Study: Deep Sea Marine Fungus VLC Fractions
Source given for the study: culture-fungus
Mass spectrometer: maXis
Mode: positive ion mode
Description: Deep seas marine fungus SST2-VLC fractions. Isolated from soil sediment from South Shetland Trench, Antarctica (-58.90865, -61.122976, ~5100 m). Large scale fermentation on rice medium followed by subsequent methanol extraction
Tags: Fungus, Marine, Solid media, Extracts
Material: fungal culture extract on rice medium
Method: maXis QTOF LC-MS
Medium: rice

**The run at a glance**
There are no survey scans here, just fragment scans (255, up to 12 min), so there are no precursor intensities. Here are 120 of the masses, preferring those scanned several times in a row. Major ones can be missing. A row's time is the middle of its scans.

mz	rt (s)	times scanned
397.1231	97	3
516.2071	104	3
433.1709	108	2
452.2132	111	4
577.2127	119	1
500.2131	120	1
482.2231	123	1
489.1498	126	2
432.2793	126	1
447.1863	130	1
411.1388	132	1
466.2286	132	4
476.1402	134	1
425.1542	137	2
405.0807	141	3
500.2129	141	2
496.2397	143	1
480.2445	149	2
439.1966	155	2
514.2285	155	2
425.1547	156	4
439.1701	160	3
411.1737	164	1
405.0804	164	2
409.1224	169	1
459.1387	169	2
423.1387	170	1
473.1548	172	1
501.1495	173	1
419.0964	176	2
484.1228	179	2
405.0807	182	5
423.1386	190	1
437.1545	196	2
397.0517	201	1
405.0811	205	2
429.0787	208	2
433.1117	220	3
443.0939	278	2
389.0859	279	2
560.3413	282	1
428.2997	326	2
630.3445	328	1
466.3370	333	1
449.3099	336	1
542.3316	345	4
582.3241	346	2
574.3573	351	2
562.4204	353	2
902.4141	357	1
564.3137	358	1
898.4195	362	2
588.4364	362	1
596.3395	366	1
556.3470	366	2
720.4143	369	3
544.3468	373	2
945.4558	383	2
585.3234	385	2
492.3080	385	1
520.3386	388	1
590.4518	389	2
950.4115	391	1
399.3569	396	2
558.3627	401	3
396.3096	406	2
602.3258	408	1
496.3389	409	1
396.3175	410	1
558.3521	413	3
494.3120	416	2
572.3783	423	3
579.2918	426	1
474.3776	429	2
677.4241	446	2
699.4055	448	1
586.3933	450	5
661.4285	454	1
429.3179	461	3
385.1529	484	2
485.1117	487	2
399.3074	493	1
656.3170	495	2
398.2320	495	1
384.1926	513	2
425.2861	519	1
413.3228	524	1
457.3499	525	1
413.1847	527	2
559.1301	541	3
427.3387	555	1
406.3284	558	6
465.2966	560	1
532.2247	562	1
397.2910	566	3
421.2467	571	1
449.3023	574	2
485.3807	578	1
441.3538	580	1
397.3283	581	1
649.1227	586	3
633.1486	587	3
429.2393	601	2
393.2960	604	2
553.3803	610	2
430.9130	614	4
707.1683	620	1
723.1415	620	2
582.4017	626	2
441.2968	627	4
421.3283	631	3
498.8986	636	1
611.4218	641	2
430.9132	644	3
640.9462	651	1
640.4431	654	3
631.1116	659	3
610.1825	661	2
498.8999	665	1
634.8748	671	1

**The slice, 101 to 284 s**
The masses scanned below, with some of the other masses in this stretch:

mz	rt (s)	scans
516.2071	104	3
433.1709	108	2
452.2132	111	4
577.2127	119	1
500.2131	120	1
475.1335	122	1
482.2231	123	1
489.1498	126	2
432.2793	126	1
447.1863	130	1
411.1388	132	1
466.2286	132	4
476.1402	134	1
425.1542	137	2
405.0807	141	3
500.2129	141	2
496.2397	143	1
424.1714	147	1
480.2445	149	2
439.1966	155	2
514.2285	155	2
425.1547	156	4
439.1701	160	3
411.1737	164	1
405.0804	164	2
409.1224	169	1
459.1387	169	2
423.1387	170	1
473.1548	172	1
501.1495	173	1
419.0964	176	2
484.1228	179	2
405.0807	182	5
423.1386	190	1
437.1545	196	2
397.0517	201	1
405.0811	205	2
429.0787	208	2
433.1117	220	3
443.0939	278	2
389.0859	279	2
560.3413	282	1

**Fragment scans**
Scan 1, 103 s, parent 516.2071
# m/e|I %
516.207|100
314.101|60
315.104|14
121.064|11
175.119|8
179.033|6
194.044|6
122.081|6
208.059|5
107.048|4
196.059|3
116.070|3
Low-mass fragments fit 122.081 C4H12NO3+, 121.064 C8H9O+, 107.048 C7H7O+.

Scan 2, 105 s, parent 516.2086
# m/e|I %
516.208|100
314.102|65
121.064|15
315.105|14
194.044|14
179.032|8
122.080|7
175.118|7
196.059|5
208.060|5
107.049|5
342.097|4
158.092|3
Low-mass fragments fit 122.080 C4H12NO3+, 121.064 C8H9O+, 107.049 C7H7O+.

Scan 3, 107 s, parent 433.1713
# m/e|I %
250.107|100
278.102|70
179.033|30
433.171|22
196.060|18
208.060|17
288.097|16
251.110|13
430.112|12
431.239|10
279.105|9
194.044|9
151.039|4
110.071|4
C20H25N4O7+; most likely C20H24N4O7 as [M+H]+. No structure assigned. Likely class: Carboxylic acids and derivatives.

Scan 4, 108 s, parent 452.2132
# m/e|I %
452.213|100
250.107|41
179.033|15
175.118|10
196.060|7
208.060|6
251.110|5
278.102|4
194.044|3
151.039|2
Unknown.

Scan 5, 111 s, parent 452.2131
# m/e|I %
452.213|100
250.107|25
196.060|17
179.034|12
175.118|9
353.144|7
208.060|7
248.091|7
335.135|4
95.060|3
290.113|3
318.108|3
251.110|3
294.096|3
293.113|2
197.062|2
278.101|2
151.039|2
Likely calcium adduct ion: CaC16H39NO9Na+.

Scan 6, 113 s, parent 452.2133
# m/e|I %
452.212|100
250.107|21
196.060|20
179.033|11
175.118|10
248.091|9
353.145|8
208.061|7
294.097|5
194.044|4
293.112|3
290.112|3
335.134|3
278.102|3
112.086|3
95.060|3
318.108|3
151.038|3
Likely calcium adduct ion: CaC16H39NO9Na+.

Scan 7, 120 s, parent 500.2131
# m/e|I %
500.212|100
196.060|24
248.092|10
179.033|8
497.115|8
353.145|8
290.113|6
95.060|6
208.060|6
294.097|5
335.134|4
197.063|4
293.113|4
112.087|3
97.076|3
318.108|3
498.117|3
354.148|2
Low-mass fragments fit 112.087 C5H10N3+, 97.076 C5H9N2+, 95.060 C5H7N2+.

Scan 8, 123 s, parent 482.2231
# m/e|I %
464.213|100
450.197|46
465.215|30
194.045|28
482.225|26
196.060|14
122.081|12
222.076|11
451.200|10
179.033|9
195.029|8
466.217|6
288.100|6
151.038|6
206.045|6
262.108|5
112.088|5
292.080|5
Mass differences fit H2O to 464.213, CH4O to 450.197.

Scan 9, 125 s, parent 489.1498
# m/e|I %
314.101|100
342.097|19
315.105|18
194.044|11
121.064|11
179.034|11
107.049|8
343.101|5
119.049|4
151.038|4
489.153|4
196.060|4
C23H25N2O10+; most likely C23H24N2O10 as [M+H]+. No structure assigned.

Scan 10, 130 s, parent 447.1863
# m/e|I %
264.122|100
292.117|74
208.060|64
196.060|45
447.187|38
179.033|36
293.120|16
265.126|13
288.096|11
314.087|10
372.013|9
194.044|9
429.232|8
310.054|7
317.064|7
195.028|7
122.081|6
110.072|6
Ranked ion formulas (unconfirmed): C21H27N4O7+ 0.65. The first would be C21H26N4O7 as [M+H]+.

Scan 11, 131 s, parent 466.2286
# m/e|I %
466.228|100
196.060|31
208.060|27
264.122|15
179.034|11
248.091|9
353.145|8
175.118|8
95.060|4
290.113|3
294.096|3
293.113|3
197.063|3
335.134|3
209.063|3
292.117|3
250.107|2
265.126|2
Low-mass fragments fit 95.060 C5H7N2+.

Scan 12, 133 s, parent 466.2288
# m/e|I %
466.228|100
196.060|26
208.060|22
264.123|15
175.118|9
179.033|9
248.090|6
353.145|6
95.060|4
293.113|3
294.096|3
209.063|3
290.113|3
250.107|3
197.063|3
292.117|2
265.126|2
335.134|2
Low-mass fragments fit 95.060 C5H7N2+.

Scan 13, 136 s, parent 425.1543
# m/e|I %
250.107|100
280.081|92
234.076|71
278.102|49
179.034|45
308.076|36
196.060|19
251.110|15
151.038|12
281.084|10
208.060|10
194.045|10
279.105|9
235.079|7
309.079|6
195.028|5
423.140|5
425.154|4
C19H25N2O9+; most likely C19H24N2O9 as [M+H]+. No structure assigned.

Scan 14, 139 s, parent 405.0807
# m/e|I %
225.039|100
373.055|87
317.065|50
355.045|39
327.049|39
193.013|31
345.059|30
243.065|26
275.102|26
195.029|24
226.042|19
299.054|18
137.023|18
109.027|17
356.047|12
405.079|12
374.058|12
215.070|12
Mass differences fit CH4O to 373.055, C2H4O2 to 345.059. C19H17O10+; most likely C19H16O10 as [M+H]+. No structure assigned.

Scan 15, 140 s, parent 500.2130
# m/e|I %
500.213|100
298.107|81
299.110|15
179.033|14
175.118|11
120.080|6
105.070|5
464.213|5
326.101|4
C24H30N5O7+; most likely C24H29N5O7 as [M+H]+. No structure assigned. Likely class: Carboxylic acids and derivatives.

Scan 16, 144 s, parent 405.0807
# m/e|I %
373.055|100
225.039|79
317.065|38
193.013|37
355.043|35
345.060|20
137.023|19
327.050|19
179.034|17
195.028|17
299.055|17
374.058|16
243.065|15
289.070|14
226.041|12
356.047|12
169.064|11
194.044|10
Mass differences fit CH4O to 373.055, C2H4O2 to 345.060. C19H17O10+; most likely C19H16O10 as [M+H]+. No structure assigned.

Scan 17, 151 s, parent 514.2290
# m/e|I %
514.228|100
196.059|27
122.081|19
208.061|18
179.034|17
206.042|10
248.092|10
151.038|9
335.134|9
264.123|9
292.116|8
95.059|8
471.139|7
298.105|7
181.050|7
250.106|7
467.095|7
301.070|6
No confident match or formula.

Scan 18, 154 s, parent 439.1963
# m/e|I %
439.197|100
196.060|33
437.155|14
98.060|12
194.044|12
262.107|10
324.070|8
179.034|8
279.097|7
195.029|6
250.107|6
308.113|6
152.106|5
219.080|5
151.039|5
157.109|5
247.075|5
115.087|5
Best ion formula, uncertain: C23H27N4O5+.

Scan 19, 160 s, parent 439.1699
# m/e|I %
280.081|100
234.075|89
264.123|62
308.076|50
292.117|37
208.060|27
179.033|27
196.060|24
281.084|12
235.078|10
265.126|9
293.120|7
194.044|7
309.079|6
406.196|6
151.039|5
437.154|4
C20H27N2O9+; most likely C20H26N2O9 as [M+H]+. No structure assigned. Likely class: Carboxylic acids and derivatives.

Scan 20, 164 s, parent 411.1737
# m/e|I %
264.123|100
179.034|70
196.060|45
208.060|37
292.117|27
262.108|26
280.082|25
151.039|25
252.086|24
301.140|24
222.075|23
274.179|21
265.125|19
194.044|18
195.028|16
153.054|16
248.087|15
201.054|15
Best ion formula, uncertain: C19H27N2O8+. This scan alone may not settle the call.

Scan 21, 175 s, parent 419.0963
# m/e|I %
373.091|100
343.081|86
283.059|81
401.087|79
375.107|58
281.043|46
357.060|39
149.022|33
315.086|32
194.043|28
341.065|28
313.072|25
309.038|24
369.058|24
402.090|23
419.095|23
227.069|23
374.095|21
The ion is C20H19O10+.

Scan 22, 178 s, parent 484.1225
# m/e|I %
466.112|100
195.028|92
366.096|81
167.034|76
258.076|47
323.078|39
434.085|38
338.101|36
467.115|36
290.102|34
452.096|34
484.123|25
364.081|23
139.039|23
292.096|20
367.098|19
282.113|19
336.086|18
C24H22NO10+; most likely C24H21NO10 as [M+H]+. No structure assigned.

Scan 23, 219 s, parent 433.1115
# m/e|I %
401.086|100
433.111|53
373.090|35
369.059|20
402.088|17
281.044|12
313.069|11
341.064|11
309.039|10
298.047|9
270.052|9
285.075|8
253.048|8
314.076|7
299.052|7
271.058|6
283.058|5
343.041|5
The ion is C21H21O10+.

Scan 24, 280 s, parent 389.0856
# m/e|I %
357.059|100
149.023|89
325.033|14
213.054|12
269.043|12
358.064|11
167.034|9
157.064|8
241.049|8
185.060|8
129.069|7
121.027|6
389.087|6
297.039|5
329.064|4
C19H17O9+; most likely C19H16O9 as [M+H]+. No structure assigned.

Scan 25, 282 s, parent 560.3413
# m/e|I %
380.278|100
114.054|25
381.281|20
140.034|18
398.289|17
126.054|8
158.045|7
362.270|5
C28H50NO10+; most likely C28H49NO10 as [M+H]+. No structure assigned. Likely class: Fatty Acyls.

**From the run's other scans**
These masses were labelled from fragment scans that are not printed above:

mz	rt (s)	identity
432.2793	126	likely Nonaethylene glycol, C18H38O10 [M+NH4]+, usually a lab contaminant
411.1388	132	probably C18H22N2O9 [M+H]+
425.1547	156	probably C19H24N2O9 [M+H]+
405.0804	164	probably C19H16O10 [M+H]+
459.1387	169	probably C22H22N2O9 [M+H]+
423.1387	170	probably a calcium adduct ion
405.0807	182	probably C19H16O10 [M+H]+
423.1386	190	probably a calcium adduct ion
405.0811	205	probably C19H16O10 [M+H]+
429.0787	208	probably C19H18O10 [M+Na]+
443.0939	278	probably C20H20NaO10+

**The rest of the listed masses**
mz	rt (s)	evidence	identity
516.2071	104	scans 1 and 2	not assigned
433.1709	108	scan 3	probably C20H24N4O7 [M+H]+
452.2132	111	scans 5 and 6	probably a calcium adduct ion
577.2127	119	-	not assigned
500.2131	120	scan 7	not assigned
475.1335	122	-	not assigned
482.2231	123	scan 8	not assigned
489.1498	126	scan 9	probably C23H24N2O10 [M+H]+
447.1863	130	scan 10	not assigned
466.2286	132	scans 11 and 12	not assigned
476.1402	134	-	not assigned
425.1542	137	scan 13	probably C19H24N2O9 [M+H]+
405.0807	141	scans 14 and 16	probably C19H16O10 [M+H]+
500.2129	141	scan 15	probably C24H29N5O7 [M+H]+
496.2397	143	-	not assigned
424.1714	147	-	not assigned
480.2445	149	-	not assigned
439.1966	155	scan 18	tentatively C23H27N4O5+
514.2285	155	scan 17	not assigned
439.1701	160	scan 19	probably C20H26N2O9 [M+H]+
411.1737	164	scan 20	tentatively C19H27N2O8+
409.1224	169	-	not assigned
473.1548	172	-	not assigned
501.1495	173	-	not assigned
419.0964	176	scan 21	C20H19O10+
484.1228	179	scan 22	probably C24H21NO10 [M+H]+
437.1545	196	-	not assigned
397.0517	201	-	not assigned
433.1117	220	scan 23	C21H21O10+
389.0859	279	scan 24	probably C19H16O9 [M+H]+
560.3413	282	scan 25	probably C28H49NO10 [M+H]+